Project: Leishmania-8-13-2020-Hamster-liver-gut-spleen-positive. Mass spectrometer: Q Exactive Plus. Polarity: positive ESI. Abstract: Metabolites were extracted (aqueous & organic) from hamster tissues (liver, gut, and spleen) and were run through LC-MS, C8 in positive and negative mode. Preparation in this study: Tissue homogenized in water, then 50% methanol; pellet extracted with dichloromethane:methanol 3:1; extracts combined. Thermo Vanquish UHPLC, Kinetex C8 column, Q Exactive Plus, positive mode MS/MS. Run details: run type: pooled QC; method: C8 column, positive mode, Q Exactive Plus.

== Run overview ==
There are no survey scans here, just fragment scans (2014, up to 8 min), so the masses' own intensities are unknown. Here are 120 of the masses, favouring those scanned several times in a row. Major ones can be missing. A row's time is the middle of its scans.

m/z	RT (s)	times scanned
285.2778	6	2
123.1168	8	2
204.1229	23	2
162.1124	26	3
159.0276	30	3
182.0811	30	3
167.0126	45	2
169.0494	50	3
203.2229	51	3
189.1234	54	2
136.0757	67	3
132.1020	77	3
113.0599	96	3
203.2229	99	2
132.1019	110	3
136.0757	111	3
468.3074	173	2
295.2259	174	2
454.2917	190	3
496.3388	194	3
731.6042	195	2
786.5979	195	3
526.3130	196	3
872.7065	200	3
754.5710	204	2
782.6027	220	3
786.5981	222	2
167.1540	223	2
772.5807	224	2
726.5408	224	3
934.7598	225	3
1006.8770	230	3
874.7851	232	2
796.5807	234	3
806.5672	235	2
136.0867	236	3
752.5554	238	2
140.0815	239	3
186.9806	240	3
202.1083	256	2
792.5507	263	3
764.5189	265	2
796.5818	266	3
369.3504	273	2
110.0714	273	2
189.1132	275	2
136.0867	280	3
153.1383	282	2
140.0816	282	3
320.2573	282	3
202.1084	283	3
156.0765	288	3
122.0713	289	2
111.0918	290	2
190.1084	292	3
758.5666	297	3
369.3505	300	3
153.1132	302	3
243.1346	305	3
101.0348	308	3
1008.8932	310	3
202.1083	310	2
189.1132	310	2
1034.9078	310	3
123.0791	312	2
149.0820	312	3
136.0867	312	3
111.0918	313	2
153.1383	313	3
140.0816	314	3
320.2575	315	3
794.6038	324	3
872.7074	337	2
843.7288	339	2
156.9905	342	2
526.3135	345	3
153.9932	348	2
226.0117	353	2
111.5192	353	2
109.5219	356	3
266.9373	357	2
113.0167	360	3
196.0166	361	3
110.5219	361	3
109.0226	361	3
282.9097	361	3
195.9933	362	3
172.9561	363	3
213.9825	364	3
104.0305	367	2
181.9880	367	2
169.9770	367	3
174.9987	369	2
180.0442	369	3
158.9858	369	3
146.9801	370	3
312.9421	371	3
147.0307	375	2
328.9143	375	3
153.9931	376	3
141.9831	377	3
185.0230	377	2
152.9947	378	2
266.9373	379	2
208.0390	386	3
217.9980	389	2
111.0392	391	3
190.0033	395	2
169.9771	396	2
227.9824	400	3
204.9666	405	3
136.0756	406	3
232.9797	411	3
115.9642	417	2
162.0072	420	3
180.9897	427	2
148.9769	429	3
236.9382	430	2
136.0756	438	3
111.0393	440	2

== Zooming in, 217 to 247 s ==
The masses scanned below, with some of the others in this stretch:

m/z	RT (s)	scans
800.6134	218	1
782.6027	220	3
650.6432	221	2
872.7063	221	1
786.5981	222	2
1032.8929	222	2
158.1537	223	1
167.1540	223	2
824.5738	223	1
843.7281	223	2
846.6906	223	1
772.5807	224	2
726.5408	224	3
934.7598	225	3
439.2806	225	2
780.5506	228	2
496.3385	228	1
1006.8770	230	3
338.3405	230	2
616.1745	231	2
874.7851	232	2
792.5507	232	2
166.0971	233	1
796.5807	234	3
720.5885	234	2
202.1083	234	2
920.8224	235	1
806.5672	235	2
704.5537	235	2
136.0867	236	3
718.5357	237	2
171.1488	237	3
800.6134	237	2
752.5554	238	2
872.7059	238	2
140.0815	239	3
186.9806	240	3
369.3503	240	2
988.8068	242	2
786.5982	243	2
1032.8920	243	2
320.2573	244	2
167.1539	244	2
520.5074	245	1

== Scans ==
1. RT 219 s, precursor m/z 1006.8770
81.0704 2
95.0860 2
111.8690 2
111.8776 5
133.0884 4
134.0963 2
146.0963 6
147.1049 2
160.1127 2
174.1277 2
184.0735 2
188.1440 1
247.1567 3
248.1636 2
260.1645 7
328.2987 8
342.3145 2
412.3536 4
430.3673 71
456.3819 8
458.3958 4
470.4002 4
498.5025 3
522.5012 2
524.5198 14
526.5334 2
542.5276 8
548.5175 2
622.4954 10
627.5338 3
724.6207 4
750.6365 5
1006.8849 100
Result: Tentative composition C65H116NO6+.
Peaks:
  m/z 260.1645 C16H22NO2+
  m/z 470.4002 C31H52NO2+
  m/z 622.4954 C41H66O4+•
  m/z 627.5338 C41H71O4+
  m/z 1006.8849 C65H116NO6+ (precursor)

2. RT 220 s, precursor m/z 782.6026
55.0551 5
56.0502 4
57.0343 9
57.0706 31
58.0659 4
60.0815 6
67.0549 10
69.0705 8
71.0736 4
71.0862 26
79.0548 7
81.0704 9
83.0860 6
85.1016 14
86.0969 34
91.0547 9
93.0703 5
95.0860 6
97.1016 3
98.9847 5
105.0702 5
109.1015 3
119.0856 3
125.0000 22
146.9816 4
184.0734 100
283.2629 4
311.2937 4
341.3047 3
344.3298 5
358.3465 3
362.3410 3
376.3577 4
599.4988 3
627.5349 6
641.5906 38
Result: Tentative composition C45H85NO7P+. Another ion of the same compound would help confirm this.
Peaks:
  m/z 55.0551 C4H7+
  m/z 56.0502 C3H6N+
  m/z 57.0343 C3H5O+
  m/z 57.0706 C4H9+
  m/z 58.0659 C3H8N+
  m/z 60.0815 C3H10N+
  m/z 67.0549 C5H7+
  m/z 69.0705 C5H9+
  m/z 71.0862 C5H11+
  m/z 79.0548 C6H7+
  m/z 81.0704 C6H9+
  m/z 83.0860 C6H11+
  m/z 85.1016 C6H13+
  m/z 86.0969 C5H12N+
  m/z 91.0547 C7H7+
  m/z 93.0703 C7H9+
  m/z 95.0860 C7H11+
  m/z 98.9847 H4O4P+
  m/z 105.0702 C8H9+
  m/z 125.0000 C2H6O4P+
  m/z 184.0734 C5H15NO4P+
  m/z 283.2629 C18H35O2+
  m/z 627.5349 C41H71O4+
  m/z 641.5906 C43H77O3+ loss of C2H8NO4P

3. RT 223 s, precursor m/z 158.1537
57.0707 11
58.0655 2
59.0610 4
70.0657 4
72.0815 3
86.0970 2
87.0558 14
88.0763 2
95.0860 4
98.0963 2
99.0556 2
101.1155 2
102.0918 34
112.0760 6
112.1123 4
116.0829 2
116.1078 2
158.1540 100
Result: Ion C9H20NO+, likely [M+H]+ of C9H19NO; structure open.
Peaks:
  m/z 57.0707 C4H9+ loss of C5H11NO
  m/z 58.0655 C3H8N+ loss of C6H12O
  m/z 70.0657 C4H8N+ loss of C5H12O
  m/z 72.0815 C4H10N+ loss of C5H10O
  m/z 86.0970 C5H12N+ loss of C4H8O
  m/z 88.0763 C4H10NO+ loss of C5H10
  m/z 95.0860 C7H11+
  m/z 98.0963 C6H12N+ loss of C3H8O
  m/z 102.0918 C5H12NO+ loss of C4H8
  m/z 112.1123 C7H14N+ loss of C2H6O
  m/z 116.1078 C6H14NO+ loss of C3H6
  m/z 158.1540 C9H20NO+ (precursor)

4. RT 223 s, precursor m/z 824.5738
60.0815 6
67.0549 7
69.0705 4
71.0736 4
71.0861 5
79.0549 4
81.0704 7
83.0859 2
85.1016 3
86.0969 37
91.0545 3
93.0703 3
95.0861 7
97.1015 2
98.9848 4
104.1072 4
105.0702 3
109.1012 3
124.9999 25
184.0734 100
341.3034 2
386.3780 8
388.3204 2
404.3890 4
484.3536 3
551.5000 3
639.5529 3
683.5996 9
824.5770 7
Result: Probably PC 38:5;O, C46H82NO9P, as [M+H]+.
Peaks:
  m/z 60.0815 C3H10N+
  m/z 67.0549 C5H7+
  m/z 69.0705 C5H9+
  m/z 71.0861 C5H11+
  m/z 79.0549 C6H7+
  m/z 81.0704 C6H9+
  m/z 86.0969 C5H12N+
  m/z 95.0861 C7H11+
  m/z 124.9999 C2H6O4P+
  m/z 184.0734 C5H15NO4P+
  m/z 386.3780 C27H48N+
  m/z 404.3890 C27H50NO+
  m/z 683.5996 C45H79O4+ loss of CH4NO5P
  m/z 824.5770 C46H83NO9P+ (precursor)

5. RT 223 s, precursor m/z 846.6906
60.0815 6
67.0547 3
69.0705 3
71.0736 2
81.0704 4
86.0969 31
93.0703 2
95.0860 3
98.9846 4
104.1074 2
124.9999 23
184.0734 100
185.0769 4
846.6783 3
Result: PC 40:0, C48H96NO8P, [M+H]+; phosphatidylcholine by its class-specific fragments. Only the total of carbons and double bonds is known.
Peaks:
  m/z 60.0815 C3H10N+
  m/z 86.0969 C5H12N+
  m/z 124.9999 C2H6O4P+
  m/z 184.0734 C5H15NO4P+

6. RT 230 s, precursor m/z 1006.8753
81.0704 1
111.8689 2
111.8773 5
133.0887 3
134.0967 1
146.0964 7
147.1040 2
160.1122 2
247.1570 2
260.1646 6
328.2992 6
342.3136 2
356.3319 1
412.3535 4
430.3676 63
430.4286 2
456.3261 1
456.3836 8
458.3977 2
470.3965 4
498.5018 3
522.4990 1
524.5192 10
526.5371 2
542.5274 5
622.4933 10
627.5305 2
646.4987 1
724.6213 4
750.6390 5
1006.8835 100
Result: Tentative composition C65H116NO6+.
Peaks:
  m/z 260.1646 C16H22NO2+
  m/z 328.2992 C23H38N+
  m/z 430.3676 C28H48NO2+
  m/z 456.3836 C30H50NO2+
  m/z 750.6390 C49H84NO4+
  m/z 1006.8835 C65H116NO6+ (precursor)

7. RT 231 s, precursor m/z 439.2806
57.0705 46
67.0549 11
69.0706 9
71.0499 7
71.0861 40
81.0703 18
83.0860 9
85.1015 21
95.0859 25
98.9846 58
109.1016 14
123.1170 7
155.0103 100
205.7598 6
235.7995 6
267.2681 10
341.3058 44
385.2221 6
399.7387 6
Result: A weak lead: LPA 18:0, C21H43O7P, [M+H]+.
Peaks:
  m/z 57.0705 C4H9+
  m/z 67.0549 C5H7+
  m/z 69.0706 C5H9+
  m/z 71.0499 C4H7O+
  m/z 71.0861 C5H11+
  m/z 81.0703 C6H9+
  m/z 83.0860 C6H11+
  m/z 85.1015 C6H13+
  m/z 95.0859 C7H11+
  m/z 98.9846 H4O4P+
  m/z 109.1016 C8H13+
  m/z 123.1170 C9H15+
  m/z 155.0103 C3H8O5P+
  m/z 267.2681 C18H35O+ loss of C3H9O6P
  m/z 341.3058 C21H41O3+ loss of H3PO4

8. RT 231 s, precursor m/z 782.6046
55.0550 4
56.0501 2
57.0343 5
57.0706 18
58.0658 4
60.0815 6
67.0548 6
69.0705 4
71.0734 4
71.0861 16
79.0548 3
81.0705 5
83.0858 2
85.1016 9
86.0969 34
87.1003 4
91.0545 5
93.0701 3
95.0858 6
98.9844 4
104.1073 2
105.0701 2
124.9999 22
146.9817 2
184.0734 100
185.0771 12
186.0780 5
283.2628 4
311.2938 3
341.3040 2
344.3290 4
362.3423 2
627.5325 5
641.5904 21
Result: Tentative composition C45H85NO7P+. Another ion of the same compound would help confirm this.
Peaks:
  m/z 57.0343 C3H5O+
  m/z 57.0706 C4H9+
  m/z 60.0815 C3H10N+
  m/z 67.0548 C5H7+
  m/z 71.0861 C5H11+
  m/z 81.0705 C6H9+
  m/z 85.1016 C6H13+
  m/z 86.0969 C5H12N+
  m/z 91.0545 C7H7+
  m/z 95.0858 C7H11+
  m/z 124.9999 C2H6O4P+
  m/z 184.0734 C5H15NO4P+
  m/z 641.5904 C43H77O3+ loss of C2H8NO4P

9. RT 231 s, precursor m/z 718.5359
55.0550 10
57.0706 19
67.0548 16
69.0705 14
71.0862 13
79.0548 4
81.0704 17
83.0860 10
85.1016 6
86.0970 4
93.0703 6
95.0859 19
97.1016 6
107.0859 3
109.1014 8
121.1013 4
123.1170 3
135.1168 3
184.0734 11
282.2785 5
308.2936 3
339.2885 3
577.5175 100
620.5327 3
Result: Composition C39H77NO8P+; not identified further.
Peaks:
  m/z 55.0550 C4H7+
  m/z 57.0706 C4H9+
  m/z 67.0548 C5H7+
  m/z 69.0705 C5H9+
  m/z 71.0862 C5H11+
  m/z 79.0548 C6H7+
  m/z 81.0704 C6H9+
  m/z 83.0860 C6H11+
  m/z 85.1016 C6H13+
  m/z 93.0703 C7H9+
  m/z 95.0859 C7H11+
  m/z 97.1016 C7H13+
  m/z 109.1014 C8H13+
  m/z 121.1013 C9H13+
  m/z 184.0734 C5H15NO4P+
  m/z 282.2785 C18H36NO+

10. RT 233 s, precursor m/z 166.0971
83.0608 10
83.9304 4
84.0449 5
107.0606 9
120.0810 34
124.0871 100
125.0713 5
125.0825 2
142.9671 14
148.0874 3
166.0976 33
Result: Ion C8H12N3O+, likely [M+H]+ of C8H11N3O; structure open.
Peaks:
  m/z 83.0608 C4H7N2+ loss of C4H5NO
  m/z 84.0449 C4H6NO+ loss of C4H6N2
  m/z 107.0606 C6H7N2+ loss of C2H5NO
  m/z 124.0871 C6H10N3+ loss of C2H2O
  m/z 125.0713 C6H9N2O+ loss of C2H3N
  m/z 166.0976 C8H12N3O+ (precursor)

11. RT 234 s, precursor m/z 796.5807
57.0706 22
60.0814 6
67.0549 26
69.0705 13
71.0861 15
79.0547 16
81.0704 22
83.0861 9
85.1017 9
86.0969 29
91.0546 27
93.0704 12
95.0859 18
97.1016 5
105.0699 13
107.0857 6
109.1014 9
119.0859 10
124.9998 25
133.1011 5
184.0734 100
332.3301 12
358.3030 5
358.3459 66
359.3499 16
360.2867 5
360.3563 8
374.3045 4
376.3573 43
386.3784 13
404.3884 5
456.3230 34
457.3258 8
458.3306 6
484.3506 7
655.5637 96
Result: Tentative composition C45H83NO8P+.
Peaks:
  m/z 57.0706 C4H9+
  m/z 60.0814 C3H10N+
  m/z 67.0549 C5H7+
  m/z 69.0705 C5H9+
  m/z 71.0861 C5H11+
  m/z 79.0547 C6H7+
  m/z 81.0704 C6H9+
  m/z 83.0861 C6H11+
  m/z 85.1017 C6H13+
  m/z 86.0969 C5H12N+
  m/z 91.0546 C7H7+
  m/z 93.0704 C7H9+
  m/z 95.0859 C7H11+
  m/z 97.1016 C7H13+
  m/z 105.0699 C8H9+
  m/z 107.0857 C8H11+
  m/z 109.1014 C8H13+
  m/z 119.0859 C9H11+
  m/z 124.9998 C2H6O4P+
  m/z 133.1011 C10H13+
  m/z 184.0734 C5H15NO4P+
  m/z 376.3573 C25H46NO+
  m/z 386.3784 C27H48N+
  m/z 404.3884 C27H50NO+

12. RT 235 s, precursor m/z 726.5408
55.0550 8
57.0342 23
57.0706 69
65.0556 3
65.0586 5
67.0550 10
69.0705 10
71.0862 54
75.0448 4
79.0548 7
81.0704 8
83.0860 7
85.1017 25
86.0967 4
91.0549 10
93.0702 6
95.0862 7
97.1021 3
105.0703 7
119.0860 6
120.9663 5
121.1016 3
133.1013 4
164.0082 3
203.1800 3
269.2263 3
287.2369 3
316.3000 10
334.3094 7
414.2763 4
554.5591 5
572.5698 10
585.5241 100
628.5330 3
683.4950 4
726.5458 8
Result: Tentative composition C41H77NO7P+. Class: Glycerophospholipids.
Peaks:
  m/z 55.0550 C4H7+
  m/z 57.0342 C3H5O+
  m/z 57.0706 C4H9+
  m/z 67.0550 C5H7+
  m/z 69.0705 C5H9+
  m/z 71.0862 C5H11+
  m/z 75.0448 C3H7O2+
  m/z 79.0548 C6H7+
  m/z 81.0704 C6H9+
  m/z 83.0860 C6H11+
  m/z 85.1017 C6H13+
  m/z 91.0549 C7H7+
  m/z 93.0702 C7H9+
  m/z 95.0862 C7H11+
  m/z 105.0703 C8H9+
  m/z 119.0860 C9H11+
  m/z 316.3000 C22H38N+
  m/z 414.2763 C22H41NO4P+
  m/z 585.5241 C39H69O3+ loss of C2H8NO4P
  m/z 726.5458 C41H77NO7P+ (precursor)

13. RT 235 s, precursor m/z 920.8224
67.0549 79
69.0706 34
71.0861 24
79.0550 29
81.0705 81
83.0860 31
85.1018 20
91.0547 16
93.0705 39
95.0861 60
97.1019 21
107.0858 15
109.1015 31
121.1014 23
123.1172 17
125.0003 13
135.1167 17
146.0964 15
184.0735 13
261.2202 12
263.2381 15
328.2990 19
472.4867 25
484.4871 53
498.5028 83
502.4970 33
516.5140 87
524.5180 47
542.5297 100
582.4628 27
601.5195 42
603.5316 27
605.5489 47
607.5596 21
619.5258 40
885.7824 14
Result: Tentative composition C57H110NO7+. Another ion of the same compound would help confirm this.
Peaks:
  m/z 67.0549 C5H7+
  m/z 69.0706 C5H9+
  m/z 71.0861 C5H11+
  m/z 79.0550 C6H7+
  m/z 81.0705 C6H9+
  m/z 83.0860 C6H11+
  m/z 85.1018 C6H13+
  m/z 91.0547 C7H7+
  m/z 93.0705 C7H9+
  m/z 95.0861 C7H11+
  m/z 97.1019 C7H13+
  m/z 107.0858 C8H11+
  m/z 109.1015 C8H13+
  m/z 121.1014 C9H13+
  m/z 123.1172 C9H15+
  m/z 135.1167 C10H15+
  m/z 146.0964 C10H12N+
  m/z 263.2381 C18H31O+
  m/z 472.4867 C33H62N+
  m/z 516.5140 C35H66NO+
  m/z 542.5297 C37H68NO+

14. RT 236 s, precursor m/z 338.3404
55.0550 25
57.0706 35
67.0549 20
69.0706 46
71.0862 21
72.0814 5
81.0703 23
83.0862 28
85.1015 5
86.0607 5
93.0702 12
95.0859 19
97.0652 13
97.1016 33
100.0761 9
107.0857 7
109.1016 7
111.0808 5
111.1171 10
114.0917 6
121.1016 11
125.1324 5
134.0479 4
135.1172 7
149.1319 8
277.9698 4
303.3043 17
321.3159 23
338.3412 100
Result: Ion C22H44NO+, likely [M+H]+ of C22H43NO; structure open. Class: Fatty Acyls. A better scan would help confirm this.
Peaks:
  m/z 55.0550 C4H7+
  m/z 57.0706 C4H9+
  m/z 67.0549 C5H7+
  m/z 69.0706 C5H9+
  m/z 71.0862 C5H11+
  m/z 72.0814 C4H10N+
  m/z 81.0703 C6H9+
  m/z 83.0862 C6H11+
  m/z 85.1015 C6H13+
  m/z 86.0607 C4H8NO+
  m/z 93.0702 C7H9+
  m/z 95.0859 C7H11+
  m/z 97.0652 C6H9O+
  m/z 97.1016 C7H13+
  m/z 100.0761 C5H10NO+
  m/z 107.0857 C8H11+
  m/z 109.1016 C8H13+
  m/z 111.0808 C7H11O+
  m/z 111.1171 C8H15+
  m/z 114.0917 C6H12NO+
  m/z 121.1016 C9H13+
  m/z 125.1324 C9H17+
  m/z 135.1172 C10H15+
  m/z 303.3043 C22H39+ loss of H2O + NH3
  m/z 321.3159 C22H41O+ loss of NH3
  m/z 338.3412 C22H44NO+ (precursor)

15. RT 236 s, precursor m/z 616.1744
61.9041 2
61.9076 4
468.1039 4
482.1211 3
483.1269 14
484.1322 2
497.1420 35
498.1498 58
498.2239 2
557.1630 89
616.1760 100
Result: Tentative formulas, best first: C40H26NO6+, score 0.08.

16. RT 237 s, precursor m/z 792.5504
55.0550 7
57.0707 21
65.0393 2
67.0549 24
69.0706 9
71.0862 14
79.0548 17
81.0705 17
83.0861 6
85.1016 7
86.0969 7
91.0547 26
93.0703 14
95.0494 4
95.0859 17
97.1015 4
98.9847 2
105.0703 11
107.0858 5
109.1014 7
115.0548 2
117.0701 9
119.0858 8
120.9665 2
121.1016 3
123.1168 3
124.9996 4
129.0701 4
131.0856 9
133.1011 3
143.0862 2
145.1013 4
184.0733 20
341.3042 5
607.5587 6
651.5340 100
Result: Composition C45H79NO8P+; not identified further.
Peaks:
  m/z 55.0550 C4H7+
  m/z 57.0707 C4H9+
  m/z 67.0549 C5H7+
  m/z 69.0706 C5H9+
  m/z 71.0862 C5H11+
  m/z 79.0548 C6H7+
  m/z 81.0705 C6H9+
  m/z 83.0861 C6H11+
  m/z 85.1016 C6H13+
  m/z 86.0969 C5H12N+
  m/z 91.0547 C7H7+
  m/z 93.0703 C7H9+
  m/z 95.0494 C6H7O+
  m/z 95.0859 C7H11+
  m/z 97.1015 C7H13+
  m/z 105.0703 C8H9+
  m/z 107.0858 C8H11+
  m/z 109.1014 C8H13+
  m/z 117.0701 C9H9+
  m/z 119.0858 C9H11+
  m/z 131.0856 C10H11+
  m/z 184.0733 C5H15NO4P+

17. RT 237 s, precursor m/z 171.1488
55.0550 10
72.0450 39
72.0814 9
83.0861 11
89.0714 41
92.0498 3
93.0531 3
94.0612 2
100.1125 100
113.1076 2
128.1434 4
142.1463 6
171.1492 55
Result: Ion C9H19N2O+, likely [M+H]+ of C9H18N2O; structure open.
Peaks:
  m/z 55.0550 C4H7+ loss of C5H12N2O
  m/z 72.0450 C3H6NO+ loss of C6H13N
  m/z 72.0814 C4H10N+ loss of C5H9NO
  m/z 83.0861 C6H11+ loss of C3H8N2O
  m/z 89.0714 C3H9N2O+ loss of C6H10
  m/z 100.1125 C6H14N+ loss of C3H5NO
  m/z 171.1492 C9H19N2O+ (precursor)

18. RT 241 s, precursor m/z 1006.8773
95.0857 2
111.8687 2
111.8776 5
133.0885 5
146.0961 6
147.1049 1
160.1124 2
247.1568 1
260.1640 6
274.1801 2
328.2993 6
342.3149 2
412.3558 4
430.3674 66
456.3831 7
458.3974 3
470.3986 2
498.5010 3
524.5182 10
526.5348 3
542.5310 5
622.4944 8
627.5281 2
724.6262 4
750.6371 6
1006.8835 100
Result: Tentative composition C65H116NO6+.
Peaks:
  m/z 260.1640 C16H22NO2+
  m/z 328.2993 C23H38N+
  m/z 430.3674 C28H48NO2+
  m/z 456.3831 C30H50NO2+
  m/z 622.4944 C41H66O4+•
  m/z 724.6262 C47H82NO4+
  m/z 1006.8835 C65H116NO6+ (precursor)

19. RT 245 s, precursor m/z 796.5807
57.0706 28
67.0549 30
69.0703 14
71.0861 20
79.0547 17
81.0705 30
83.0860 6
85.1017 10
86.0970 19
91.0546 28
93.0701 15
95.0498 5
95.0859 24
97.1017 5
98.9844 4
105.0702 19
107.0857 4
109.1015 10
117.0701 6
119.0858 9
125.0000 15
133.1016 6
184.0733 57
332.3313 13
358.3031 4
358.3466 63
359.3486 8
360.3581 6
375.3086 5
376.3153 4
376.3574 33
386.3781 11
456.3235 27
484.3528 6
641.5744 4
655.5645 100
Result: Tentative composition C45H83NO8P+.
Peaks:
  m/z 57.0706 C4H9+
  m/z 67.0549 C5H7+
  m/z 69.0703 C5H9+
  m/z 71.0861 C5H11+
  m/z 79.0547 C6H7+
  m/z 81.0705 C6H9+
  m/z 83.0860 C6H11+
  m/z 85.1017 C6H13+
  m/z 86.0970 C5H12N+
  m/z 91.0546 C7H7+
  m/z 93.0701 C7H9+
  m/z 95.0498 C6H7O+
  m/z 95.0859 C7H11+
  m/z 97.1017 C7H13+
  m/z 105.0702 C8H9+
  m/z 109.1015 C8H13+
  m/z 117.0701 C9H9+
  m/z 119.0858 C9H11+
  m/z 125.0000 C2H6O4P+
  m/z 133.1016 C10H13+
  m/z 184.0733 C5H15NO4P+
  m/z 332.3313 C23H42N+
  m/z 358.3466 C25H44N+
  m/z 376.3574 C25H46NO+
  m/z 386.3781 C27H48N+
  m/z 456.3235 C25H47NO4P+

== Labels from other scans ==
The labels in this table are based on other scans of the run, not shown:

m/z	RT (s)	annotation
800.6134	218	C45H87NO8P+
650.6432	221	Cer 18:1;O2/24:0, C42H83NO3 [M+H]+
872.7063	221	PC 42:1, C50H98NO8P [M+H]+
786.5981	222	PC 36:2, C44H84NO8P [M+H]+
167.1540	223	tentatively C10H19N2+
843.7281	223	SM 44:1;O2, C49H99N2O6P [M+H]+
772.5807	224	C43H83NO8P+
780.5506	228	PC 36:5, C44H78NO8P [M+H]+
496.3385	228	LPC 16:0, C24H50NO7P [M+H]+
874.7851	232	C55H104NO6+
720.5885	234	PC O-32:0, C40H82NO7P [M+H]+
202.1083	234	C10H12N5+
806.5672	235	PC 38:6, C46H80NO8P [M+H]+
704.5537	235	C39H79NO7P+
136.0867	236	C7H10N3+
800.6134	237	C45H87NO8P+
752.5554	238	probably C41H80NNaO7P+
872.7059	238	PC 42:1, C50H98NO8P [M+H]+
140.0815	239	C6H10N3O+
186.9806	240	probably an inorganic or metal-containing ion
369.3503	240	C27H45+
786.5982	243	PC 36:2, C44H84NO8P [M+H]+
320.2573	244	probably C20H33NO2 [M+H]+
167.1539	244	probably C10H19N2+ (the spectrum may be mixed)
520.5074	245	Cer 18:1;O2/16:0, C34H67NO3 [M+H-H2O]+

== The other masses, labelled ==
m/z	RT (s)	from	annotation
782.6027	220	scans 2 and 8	tentatively C45H85NO7P+
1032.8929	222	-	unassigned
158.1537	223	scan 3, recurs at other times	probably C9H19NO [M+H]+ (perhaps background, or a peak's tail)
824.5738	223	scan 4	likely PC 38:5;O, C46H82NO9P [M+H]+
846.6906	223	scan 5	PC 40:0, C48H96NO8P [M+H]+
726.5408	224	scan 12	tentatively C41H77NO7P+
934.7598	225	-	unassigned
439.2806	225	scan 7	tentatively LPA 18:0, C21H43O7P [M+H]+
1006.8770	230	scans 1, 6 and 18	tentatively C65H116NO6+
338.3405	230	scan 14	probably C22H43NO [M+H]+
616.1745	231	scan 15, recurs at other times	unassigned (perhaps background, or a peak's tail)
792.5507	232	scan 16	C45H79NO8P+
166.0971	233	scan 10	probably C8H11N3O [M+H]+
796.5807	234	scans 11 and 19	tentatively C45H83NO8P+
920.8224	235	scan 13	tentatively C57H110NO7+
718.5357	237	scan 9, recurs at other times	C39H77NO8P+ (perhaps background, or a peak's tail)
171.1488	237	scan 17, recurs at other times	probably C9H18N2O [M+H]+ (perhaps background, or a peak's tail)
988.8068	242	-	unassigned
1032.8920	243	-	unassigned